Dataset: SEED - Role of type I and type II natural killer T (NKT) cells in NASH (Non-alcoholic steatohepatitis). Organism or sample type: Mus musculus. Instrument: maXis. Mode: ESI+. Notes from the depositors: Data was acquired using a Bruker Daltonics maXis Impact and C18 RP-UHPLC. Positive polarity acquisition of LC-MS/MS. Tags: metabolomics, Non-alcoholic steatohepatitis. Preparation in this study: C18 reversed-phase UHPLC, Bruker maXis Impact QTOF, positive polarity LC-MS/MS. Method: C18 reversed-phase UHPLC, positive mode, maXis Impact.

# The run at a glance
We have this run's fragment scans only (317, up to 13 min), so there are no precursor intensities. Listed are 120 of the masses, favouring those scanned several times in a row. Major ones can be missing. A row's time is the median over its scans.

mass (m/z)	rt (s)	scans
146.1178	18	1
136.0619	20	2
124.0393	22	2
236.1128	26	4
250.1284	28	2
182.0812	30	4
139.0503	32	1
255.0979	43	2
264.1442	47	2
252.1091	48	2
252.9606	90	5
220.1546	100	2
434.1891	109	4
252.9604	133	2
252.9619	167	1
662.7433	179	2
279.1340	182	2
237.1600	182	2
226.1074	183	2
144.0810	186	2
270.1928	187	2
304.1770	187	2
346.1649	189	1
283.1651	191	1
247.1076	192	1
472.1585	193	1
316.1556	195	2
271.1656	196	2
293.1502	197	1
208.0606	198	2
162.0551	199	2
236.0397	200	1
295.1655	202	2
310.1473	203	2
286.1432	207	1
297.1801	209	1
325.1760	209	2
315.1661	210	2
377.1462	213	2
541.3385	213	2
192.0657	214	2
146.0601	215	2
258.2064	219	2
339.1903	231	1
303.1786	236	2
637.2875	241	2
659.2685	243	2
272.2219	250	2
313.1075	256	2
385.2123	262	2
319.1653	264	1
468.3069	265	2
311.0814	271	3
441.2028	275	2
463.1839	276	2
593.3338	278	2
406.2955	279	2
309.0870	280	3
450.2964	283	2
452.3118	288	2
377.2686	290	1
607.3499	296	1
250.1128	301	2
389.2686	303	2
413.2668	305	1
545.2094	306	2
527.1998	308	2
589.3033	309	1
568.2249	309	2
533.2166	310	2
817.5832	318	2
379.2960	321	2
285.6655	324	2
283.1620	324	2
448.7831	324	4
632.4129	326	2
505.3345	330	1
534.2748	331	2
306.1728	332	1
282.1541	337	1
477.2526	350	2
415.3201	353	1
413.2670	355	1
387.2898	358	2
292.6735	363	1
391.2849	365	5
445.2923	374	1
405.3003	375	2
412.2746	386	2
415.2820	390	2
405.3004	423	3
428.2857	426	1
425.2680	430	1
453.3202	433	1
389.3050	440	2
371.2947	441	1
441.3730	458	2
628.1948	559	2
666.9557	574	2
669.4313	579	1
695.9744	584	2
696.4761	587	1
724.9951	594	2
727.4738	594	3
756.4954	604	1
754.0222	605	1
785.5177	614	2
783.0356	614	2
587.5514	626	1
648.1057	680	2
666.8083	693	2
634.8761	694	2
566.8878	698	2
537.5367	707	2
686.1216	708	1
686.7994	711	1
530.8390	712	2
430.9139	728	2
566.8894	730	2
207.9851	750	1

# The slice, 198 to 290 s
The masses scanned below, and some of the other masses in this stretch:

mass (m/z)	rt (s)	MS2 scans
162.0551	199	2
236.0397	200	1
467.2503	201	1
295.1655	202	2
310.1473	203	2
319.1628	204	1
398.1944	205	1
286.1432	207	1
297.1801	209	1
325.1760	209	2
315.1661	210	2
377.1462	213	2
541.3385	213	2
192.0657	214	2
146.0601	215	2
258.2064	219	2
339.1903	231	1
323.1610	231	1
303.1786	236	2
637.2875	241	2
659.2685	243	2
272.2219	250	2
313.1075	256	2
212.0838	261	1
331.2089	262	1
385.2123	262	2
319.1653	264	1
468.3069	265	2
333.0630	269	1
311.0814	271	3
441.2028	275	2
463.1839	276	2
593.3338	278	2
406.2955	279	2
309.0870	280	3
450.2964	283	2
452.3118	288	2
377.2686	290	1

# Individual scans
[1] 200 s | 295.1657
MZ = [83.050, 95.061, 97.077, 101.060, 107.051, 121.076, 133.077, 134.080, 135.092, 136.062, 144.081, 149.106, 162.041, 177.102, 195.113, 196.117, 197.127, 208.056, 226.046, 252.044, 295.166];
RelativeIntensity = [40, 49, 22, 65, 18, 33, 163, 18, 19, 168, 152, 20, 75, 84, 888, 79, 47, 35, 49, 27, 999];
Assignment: Ion formula probably C15H23N2O4+.
Assigned peaks:
  83.050 = C5H7O+
  95.061 = C5H7N2+
  101.060 = C5H9O2+ loss of C10H14N2O2
  133.077 = C8H9N2+ loss of C7H14O4
  136.062 = C7H8N2O+•
  144.081 = C10H10N+ loss of C5H13NO4
  177.102 = C10H13N2O+ loss of C5H10O3
  195.113 = C10H15N2O2+ loss of C5H8O2
  295.166 = C15H23N2O4+ (precursor)

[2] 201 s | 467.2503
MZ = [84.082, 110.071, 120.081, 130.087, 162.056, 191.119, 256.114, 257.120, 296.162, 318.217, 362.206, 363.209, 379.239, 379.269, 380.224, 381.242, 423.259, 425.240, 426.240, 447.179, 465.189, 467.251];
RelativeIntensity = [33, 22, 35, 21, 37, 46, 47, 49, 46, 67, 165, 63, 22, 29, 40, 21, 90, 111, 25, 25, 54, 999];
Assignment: Neutral losses: C2H2O to 425.240. By mass alone: 120.081 C8H10N+, 110.071 C5H8N3+. Often a marker: 120.081 (phenylalanine immonium); isomers are possible. No confident formula. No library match.

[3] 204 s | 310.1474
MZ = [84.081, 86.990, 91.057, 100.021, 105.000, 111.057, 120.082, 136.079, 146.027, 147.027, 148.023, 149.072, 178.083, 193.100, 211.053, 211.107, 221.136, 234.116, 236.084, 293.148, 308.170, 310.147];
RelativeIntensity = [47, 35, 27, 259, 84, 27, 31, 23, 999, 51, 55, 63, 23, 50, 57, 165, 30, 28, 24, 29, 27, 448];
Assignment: C16H24NO3S+; most likely C16H23NO3S as [M+H]+. No structure assigned. This scan alone may not settle the call.
Assigned peaks:
  84.081 = C5H10N+
  100.021 = C4H6NS+
  105.000 = C3H5O2S+
  146.027 = C5H8NO2S+ loss of C11H16O
  147.027 = C9H7S+ loss of C7H17NO3
  310.147 = C16H24NO3S+ (precursor)
Structure candidates for C16H23NO3S [M+H]+, most likely first:
  CCC(C)(C)c1ccc(OCC2NC(C(=O)O)CS2)cc1 0.21
  Cc1ccc(C(C)(C)C)c(OCC2NC(C(=O)O)CS2)c1 0.04
  not listed 0.75

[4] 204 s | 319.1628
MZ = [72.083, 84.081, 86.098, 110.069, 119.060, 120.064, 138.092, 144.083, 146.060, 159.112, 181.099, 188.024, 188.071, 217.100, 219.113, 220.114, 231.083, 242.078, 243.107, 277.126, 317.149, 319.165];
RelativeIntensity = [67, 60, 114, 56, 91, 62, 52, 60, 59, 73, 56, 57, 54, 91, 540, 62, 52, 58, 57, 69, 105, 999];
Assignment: Ion formula probably C15H24N2NaO4+.

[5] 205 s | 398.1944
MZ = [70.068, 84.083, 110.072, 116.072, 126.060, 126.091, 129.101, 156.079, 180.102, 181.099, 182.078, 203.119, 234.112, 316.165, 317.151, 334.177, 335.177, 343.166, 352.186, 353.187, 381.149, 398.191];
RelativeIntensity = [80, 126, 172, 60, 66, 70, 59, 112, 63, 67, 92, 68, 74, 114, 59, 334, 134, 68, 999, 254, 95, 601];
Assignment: By mass alone: 126.091 C7H12NO+, 110.072 C5H8N3+. Often a marker: 110.072 (histidine immonium); isomers are possible. No confident formula. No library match.

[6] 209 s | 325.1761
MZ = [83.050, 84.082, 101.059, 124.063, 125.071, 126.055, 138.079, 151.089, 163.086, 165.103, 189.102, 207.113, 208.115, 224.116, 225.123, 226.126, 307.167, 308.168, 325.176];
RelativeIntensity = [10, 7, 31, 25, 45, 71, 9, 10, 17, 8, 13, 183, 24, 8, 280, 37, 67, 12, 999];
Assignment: Ion formula probably C16H25N2O5+. This scan alone may not settle the call.
Assigned peaks:
  101.059 = C5H9O2+
  125.071 = C6H9N2O+
  126.055 = C6H8NO2+ loss of C10H17NO3
  189.102 = C11H13N2O+ loss of C5H12O4
  207.113 = C11H15N2O2+ loss of C5H10O3
  225.123 = C11H17N2O3+ loss of C5H8O2
  325.176 = C16H25N2O5+ (precursor)

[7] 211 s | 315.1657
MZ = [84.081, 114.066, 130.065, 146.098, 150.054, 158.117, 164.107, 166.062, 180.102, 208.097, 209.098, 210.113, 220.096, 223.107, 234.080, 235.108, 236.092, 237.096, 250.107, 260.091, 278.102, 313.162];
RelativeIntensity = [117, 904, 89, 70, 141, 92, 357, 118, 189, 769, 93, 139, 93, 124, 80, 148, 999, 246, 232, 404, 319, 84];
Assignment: By mass alone: 114.066 C4H8N3O+, 84.081 C5H10N+. No confident formula. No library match.

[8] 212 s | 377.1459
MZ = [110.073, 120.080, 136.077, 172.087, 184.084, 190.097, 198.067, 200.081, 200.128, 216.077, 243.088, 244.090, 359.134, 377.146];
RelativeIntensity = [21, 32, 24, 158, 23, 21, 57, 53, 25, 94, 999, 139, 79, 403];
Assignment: Formula C17H20N4O6, ion [M+H]+. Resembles Riboflavin (Cc1cc2nc3c(=O)[nH]c(=O)nc-3n(CC(O)C(O)C(O)CO)c2cc1C) but not peak for peak; possibly an isomer.
Assigned peaks:
  172.087 = C10H10N3+
  198.067 = C11H8N3O+ loss of C6H13NO5
  200.081 = C11H10N3O+ loss of C6H11NO5
  243.088 = C12H11N4O2+ loss of C5H10O4
  377.146 = C17H21N4O6+ (precursor)

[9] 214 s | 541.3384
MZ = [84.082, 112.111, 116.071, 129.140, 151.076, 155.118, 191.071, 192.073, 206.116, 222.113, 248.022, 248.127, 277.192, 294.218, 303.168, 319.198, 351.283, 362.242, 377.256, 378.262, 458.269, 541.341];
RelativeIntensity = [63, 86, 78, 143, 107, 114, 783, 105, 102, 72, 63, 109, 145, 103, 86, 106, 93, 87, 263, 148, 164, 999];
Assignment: C30H45N4O5+; most likely C30H44N4O5 as [M+H]+. No structure assigned.
Assigned peaks:
  84.082 = C5H10N+
  116.071 = C5H10NO2+
  151.076 = C9H11O2+
  155.118 = C8H15N2O+
  191.071 = C11H11O3+
  206.116 = C10H14N4O+•
  222.113 = C12H16NO3+
  248.127 = C12H16N4O2+•
  277.192 = C16H25N2O2+
  294.218 = C16H28N3O2+
  319.198 = C13H27N4O5+
  377.256 = C20H33N4O3+ loss of C10H12O2
  378.262 = C20H34N4O3+•
  541.341 = C30H45N4O5+ (precursor)

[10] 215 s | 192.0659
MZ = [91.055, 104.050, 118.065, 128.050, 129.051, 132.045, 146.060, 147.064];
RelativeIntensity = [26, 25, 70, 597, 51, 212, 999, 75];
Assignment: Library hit: (2-oxo-2,3-dihydro-1H-indol-3-yl)acetic acid; C10H9NO3; [M+H]+; O=C(O)CC1C(=O)Nc2ccccc21. The spectrum does not separate it from 2-oxo-1,2,3,4-tetrahydroquinoline-4-carboxylic acid (O=C1CC(C(=O)O)c2ccccc2N1).
Assigned peaks:
  91.055 = C7H7+ loss of C3H3NO3
  104.050 = C7H6N+ loss of C3H4O3
  118.065 = C8H8N+ loss of C2H2O3
  128.050 = C9H6N+ loss of CH2O2 + H2O
  132.045 = C8H6NO+ loss of C2H4O2
  146.060 = C9H8NO+ loss of CH2O2

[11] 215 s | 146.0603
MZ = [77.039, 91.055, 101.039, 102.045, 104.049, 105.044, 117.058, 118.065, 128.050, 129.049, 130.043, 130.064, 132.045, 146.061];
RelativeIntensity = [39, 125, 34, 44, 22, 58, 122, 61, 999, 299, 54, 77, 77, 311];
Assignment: Ion formula probably C9H8NO+. Possibly formed in the source.
Assigned peaks:
  91.055 = C7H7+ loss of C2HNO
  117.058 = C8H7N+•
  118.065 = C8H8N+ loss of CO
  128.050 = C9H6N+ loss of H2O
  132.045 = C8H6NO+ loss of CH2
  146.061 = C9H8NO+ (precursor)

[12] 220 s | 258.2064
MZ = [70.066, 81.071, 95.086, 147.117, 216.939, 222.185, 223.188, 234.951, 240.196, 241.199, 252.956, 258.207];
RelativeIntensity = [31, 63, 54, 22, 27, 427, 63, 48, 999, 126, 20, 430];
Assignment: C14H28NO3+; most likely C14H27NO3 as [M+H]+. No structure assigned.
Assigned peaks:
  95.086 = C7H11+ loss of C7H17NO3
  222.185 = C14H24NO+ loss of 2 H2O
  240.196 = C14H26NO2+ loss of H2O
  258.207 = C14H28NO3+ (precursor)
Structure candidates for C14H27NO3 [M+H]+, most likely first:
  CC1NC(CCCCCCCC(=O)O)CCC1O 0.21
  not listed 0.79

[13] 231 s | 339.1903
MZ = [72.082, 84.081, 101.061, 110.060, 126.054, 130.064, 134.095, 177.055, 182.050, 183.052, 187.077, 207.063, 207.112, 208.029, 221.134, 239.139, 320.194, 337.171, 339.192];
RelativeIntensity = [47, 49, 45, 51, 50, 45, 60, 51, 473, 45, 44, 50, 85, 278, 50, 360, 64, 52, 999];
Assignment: By mass alone: 110.060 C6H8NO+, 84.081 C5H10N+. No confident formula. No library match.

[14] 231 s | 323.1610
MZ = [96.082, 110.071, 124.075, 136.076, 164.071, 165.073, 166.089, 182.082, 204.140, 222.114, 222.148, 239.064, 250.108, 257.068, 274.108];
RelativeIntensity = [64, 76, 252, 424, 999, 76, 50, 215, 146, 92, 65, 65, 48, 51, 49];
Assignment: Composition C16H23N2O5+; not identified further. This scan alone may not settle the call.
Assigned peaks:
  124.075 = C7H10NO+ loss of C9H13NO4
  136.076 = C8H10NO+ loss of C8H13NO4
  164.071 = C9H10NO2+ loss of C7H13NO3
  182.082 = C9H12NO3+ loss of C7H11NO2
  250.108 = C13H16NO4+ loss of C3H7NO
  274.108 = C15H16NO4+

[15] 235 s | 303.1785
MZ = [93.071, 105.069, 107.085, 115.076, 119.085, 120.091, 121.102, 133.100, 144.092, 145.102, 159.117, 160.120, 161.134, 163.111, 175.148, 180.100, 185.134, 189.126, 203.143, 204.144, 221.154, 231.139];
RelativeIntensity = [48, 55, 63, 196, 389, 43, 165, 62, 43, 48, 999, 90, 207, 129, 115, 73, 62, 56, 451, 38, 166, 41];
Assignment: By mass alone: 159.117 C12H15+, 121.102 C9H13+, 119.085 C9H11+, 107.085 C8H11+. Ranked ion formulas (unconfirmed): C19H27OS+ 0.09. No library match.

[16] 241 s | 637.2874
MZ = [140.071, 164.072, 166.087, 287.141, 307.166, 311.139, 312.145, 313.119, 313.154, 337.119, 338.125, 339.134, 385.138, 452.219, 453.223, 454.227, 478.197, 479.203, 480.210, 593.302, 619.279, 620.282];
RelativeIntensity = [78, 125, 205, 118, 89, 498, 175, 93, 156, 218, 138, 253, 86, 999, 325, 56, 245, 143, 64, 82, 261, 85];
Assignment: C33H41N4O9+; most likely C33H40N4O9 as [M+H]+. No structure assigned.
Assigned peaks:
  140.071 = C7H10NO2+
  164.072 = C9H10NO2+
  166.087 = C9H12NO2+
  307.166 = C16H23N2O4+
  311.139 = C18H19N2O3+
  313.119 = C17H17N2O4+
  313.154 = C18H21N2O3+
  337.119 = C19H17N2O4+
  338.125 = C16H20NO7+
  339.134 = C19H19N2O4+
  452.219 = C25H30N3O5+ loss of C8H11NO4
  478.197 = C26H28N3O6+ loss of C7H13NO3
  479.203 = C23H31N2O9+ loss of C10H10N2
  619.279 = C33H39N4O8+ loss of H2O
Structure candidates for C33H40N4O9 [M+H]+, most likely first:
  CC1=C(CCC(=O)O)C(=Cc2[nH]c(CC3NC(=O)C(C(O)CO)=C3C)c(C)c2CCC(=O)O)N=C1C=C1NC(=O)C(C)=C1CCO (in silico) 0.06
  Cc1c(C=O)[nH]c(Cc2[nH]c3c(c2C)C(=O)C(C(=O)O)C3c2[nH]c(CC3NC(=O)C(CO)C3C)c(C)c2CCC(=O)O)c1CCO (in silico) 0.04
  not listed 0.90

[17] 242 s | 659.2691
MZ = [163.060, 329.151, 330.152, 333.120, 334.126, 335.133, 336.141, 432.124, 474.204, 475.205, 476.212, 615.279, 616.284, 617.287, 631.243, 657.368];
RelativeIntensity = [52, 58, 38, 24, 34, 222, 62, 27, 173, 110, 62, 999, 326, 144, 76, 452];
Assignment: Comes out with scan 16, and together they fit one molecule, C33H40N4O9, as [M+H]+ there and [M+Na]+ here. So this ion is probably C33H40N4NaO9+.
Assigned peaks:
  475.205 = C22H32N2NaO8+ loss of C11H8N2O
  615.279 = C32H40N4NaO7+ loss of CO2

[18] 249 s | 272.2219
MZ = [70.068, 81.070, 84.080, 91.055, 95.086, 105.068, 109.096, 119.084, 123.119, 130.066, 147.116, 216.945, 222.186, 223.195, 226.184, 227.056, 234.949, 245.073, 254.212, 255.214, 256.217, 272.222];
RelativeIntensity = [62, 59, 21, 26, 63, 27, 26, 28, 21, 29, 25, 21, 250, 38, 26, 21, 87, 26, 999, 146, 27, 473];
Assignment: Tentatively COC(=O)CCCCCCCC1CCC(O)C(C)N1 (C15H29NO3, [M+H]+).
Assigned peaks:
  81.070 = C6H9+ loss of C9H21NO3
  95.086 = C7H11+ loss of C8H19NO3
  222.186 = C14H24NO+
  254.212 = C15H28NO2+ loss of H2O
  272.222 = C15H30NO3+ (precursor)
Structure candidates for C15H29NO3 [M+H]+, most likely first:
  COC(=O)CCCCCCCC1CCC(O)C(C)N1 0.53
  not listed 0.47

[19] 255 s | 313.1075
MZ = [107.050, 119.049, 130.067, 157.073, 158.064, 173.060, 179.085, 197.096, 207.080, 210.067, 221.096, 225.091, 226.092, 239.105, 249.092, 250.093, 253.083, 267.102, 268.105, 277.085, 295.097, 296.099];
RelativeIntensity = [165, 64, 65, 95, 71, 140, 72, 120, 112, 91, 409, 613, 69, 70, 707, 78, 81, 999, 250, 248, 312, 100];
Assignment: C18H17O5+; most likely C18H16O5 as [M+H]+. No structure assigned.
Assigned peaks:
  107.050 = C7H7O+
  119.049 = C8H7O+ loss of C10H10O4
  173.060 = C11H9O2+ loss of C7H8O3
  179.085 = C14H11+ loss of C4H6O5
  197.096 = C14H13O+ loss of C4H4O4
  207.080 = C15H11O+ loss of C3H6O4
  221.096 = C16H13O+ loss of C2H4O4
  225.091 = C15H13O2+ loss of C3H4O3
  249.092 = C17H13O2+ loss of CH2O2 + H2O
  267.102 = C17H15O3+ loss of CH2O2
  295.097 = C18H15O4+ loss of H2O

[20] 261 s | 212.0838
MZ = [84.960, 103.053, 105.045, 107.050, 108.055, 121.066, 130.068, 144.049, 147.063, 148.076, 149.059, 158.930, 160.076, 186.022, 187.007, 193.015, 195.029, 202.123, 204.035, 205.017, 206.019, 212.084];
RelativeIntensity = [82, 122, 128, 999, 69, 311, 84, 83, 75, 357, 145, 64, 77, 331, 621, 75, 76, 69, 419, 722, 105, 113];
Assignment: By mass alone: 107.050 C7H7O+, 105.045 C6H5N2+. No confident formula. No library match.

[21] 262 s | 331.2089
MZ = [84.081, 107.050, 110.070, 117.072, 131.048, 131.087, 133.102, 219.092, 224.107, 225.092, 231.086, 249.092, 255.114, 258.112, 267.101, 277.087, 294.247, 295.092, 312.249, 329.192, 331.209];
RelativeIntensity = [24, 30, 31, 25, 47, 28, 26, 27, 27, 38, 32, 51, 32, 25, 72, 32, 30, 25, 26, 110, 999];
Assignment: By mass alone: 133.102 C10H13+, 84.081 C5H10N+. Often a marker: 84.081 (lysine or pipecolate immonium); isomers are possible. No confident formula. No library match.

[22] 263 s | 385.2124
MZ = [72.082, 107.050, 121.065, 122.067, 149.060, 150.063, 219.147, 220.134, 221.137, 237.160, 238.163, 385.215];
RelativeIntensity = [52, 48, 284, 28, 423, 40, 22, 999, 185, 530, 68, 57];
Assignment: Composition C22H29N2O4+; not identified further.
Assigned peaks:
  107.050 = C7H7O+
  121.065 = C8H9O+
  149.060 = C9H9O2+
  220.134 = C13H18NO2+ loss of C9H11NO2
  237.160 = C13H21N2O2+ loss of C9H8O2
  385.215 = C22H29N2O4+ (precursor)

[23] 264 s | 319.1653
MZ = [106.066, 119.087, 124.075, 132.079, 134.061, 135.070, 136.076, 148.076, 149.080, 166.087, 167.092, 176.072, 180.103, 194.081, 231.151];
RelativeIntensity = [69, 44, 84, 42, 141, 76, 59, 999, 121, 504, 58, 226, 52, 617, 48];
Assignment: C17H23N2O4+; most likely C17H22N2O4 as [M+H]+. No structure assigned.
Assigned peaks:
  106.066 = C7H8N+
  124.075 = C7H10NO+ loss of C10H13NO3
  134.061 = C8H8NO+ loss of C9H15NO3
  136.076 = C8H10NO+ loss of C9H13NO3
  148.076 = C9H10NO+ loss of C8H13NO3
  166.087 = C9H12NO2+ loss of C8H11NO2
  176.072 = C10H10NO2+ loss of C7H13NO2
  194.081 = C10H12NO3+ loss of C7H11NO

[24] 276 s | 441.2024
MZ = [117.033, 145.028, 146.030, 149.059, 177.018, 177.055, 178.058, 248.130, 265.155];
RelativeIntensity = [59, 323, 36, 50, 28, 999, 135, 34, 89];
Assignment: Tentative: Diferuloyl putrescine (C24H28N2O6, [M+H]+), COc1cc(C=CC(=O)NCCCCNC(=O)C=Cc2ccc(O)c(OC)c2)ccc1O, or a close isomer.
Assigned peaks:
  117.033 = C8H5O+
  145.028 = C9H5O2+
  177.055 = C10H9O3+
  265.155 = C14H21N2O3+ loss of C10H8O3

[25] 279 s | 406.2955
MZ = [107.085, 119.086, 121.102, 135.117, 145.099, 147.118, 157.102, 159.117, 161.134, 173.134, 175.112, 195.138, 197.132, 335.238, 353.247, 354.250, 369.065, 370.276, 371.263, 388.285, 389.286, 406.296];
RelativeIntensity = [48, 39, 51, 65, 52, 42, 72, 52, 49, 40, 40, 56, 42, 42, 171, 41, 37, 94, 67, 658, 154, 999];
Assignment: C24H40NO4+; most likely C24H39NO4 as [M+H]+. No structure assigned. Class: Steroids and steroid derivatives.
Assigned peaks:
  107.085 = C8H11+
  119.086 = C9H11+
  121.102 = C9H13+
  135.117 = C10H15+
  147.118 = C11H15+
  157.102 = C12H13+
  159.117 = C12H15+
  173.134 = C13H17+
  175.112 = C12H15O+
  195.138 = C12H19O2+
  197.132 = C15H17+
  335.238 = C24H31O+
  353.247 = C24H33O2+ loss of 2 H2O + NH3
  370.276 = C24H36NO2+ loss of 2 H2O
  388.285 = C24H38NO3+ loss of H2O
  406.296 = C24H40NO4+ (precursor)
Structure candidates for C24H39NO4 [M+H]+, most likely first:
  CC(CCC(=O)O)C1CCC2C3C(=NO)CC4CC(O)CCC4(C)C3CCC12C 0.13
  CC(CCC(=O)O)C1CCC2C3NC(=O)CC4CC(O)CCC4(C)C3CCC12C 0.10
  CC(CCC(=O)O)C1CCC2C3CCC4CC(O)CCC4(C)C3CC(=O)NC12C 0.06
  CC(CCC(=O)O)C1CCC2C3C(N)C(=O)C4CC(O)CCC4(C)C3CCC12C (in silico) 0.06
  CC(CCC(=O)O)C1CCC2C1(C)CCC1C3(C)CCC(O)CC3CC(=O)C12N 0.04
  not listed 0.61

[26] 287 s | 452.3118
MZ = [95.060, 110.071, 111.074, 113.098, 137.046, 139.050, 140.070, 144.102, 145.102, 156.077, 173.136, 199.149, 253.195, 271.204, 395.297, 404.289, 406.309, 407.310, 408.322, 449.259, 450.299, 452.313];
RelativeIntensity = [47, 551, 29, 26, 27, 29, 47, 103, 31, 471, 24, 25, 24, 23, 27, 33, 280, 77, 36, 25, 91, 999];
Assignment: C24H42N3O5+; most likely C24H41N3O5 as [M+H]+. No structure assigned.
Assigned peaks:
  95.060 = C5H7N2+
  110.071 = C5H8N3+
  139.050 = C6H7N2O2+
  144.102 = C7H14NO2+
  145.102 = C11H13+
  156.077 = C6H10N3O2+
  199.149 = C15H19+
  408.322 = C23H42N3O3+ loss of CO2
  452.313 = C24H42N3O5+ (precursor)
Structure candidates for C24H41N3O5 [M+H]+, most likely first:
  O=C(O)CCCCCCCCCCCCCCCCC(=O)NC(Cc1cnc[nH]1)C(=O)O (in silico) 0.12
  O=C(CCCCCCCC1OC1CCCCCCCCO)NC(Cc1cnc[nH]1)C(=O)O (in silico) 0.04
  not listed 0.84

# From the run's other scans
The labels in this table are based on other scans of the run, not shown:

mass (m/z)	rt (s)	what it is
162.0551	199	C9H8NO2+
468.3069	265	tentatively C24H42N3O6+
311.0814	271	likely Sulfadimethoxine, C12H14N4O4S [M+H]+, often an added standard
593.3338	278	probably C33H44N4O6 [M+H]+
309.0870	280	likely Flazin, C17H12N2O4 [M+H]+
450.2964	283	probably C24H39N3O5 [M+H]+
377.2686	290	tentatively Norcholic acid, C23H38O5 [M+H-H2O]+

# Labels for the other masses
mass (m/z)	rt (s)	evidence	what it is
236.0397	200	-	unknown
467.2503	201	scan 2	unknown
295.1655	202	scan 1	tentatively C15H23N2O4+
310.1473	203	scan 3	probably C16H23NO3S [M+H]+
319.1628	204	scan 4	tentatively C15H24N2NaO4+
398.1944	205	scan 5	unknown
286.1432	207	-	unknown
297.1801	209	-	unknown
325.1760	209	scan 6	tentatively C16H25N2O5+
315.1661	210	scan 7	unknown
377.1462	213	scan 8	tentatively Riboflavin or an isomer, C17H20N4O6 [M+H]+
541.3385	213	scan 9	probably C30H44N4O5 [M+H]+
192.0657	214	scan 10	putatively (2-oxo-2,3-dihydro-1H-indol-3-yl)acetic acid or an isomer, C10H9NO3 [M+H]+
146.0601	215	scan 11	tentatively C9H8NO+
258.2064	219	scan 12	probably C14H27NO3 [M+H]+
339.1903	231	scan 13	unknown
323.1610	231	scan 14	probably C16H23N2O5+
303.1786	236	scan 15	unknown
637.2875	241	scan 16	probably C33H40N4O9 [M+H]+
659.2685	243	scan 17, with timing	probably [M+Na]+ of the molecule that gives 637.2875 (C33H40N4O9)
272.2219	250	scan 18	tentatively COC(=O)CCCCCCCC1CCC(O)C(C)N1, C15H29NO3 [M+H]+
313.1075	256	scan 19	probably C18H16O5 [M+H]+
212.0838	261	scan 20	unknown
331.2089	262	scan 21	unknown
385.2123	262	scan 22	C22H29N2O4+
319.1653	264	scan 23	probably C17H22N2O4 [M+H]+
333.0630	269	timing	probably [M+Na]+ of the molecule that gives 311.0814 (likely Sulfadimethoxine), often an added standard
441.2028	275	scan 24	tentatively Diferuloyl putrescine or an isomer, C24H28N2O6 [M+H]+
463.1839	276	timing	probably [M+Na]+ of the molecule that gives 441.2028 (tentatively Diferuloyl putrescine or an isomer)
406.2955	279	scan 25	probably C24H39NO4 [M+H]+
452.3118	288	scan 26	probably C24H41N3O5 [M+H]+

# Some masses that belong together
- At 241 s, 2 masses probably come from one molecule, C33H40N4O9: 637.2875 [M+H]+ and 659.2685 [M+Na]+.
- At 271 s, 2 masses probably come from one molecule, likely Sulfadimethoxine (C12H14N4O4S), often an added standard: 311.0814 [M+H]+ and 333.0630 [M+Na]+.
- At 275 s, 2 masses probably come from one molecule, tentatively Diferuloyl putrescine or an isomer (C24H28N2O6): 441.2028 [M+H]+ and 463.1839 [M+Na]+.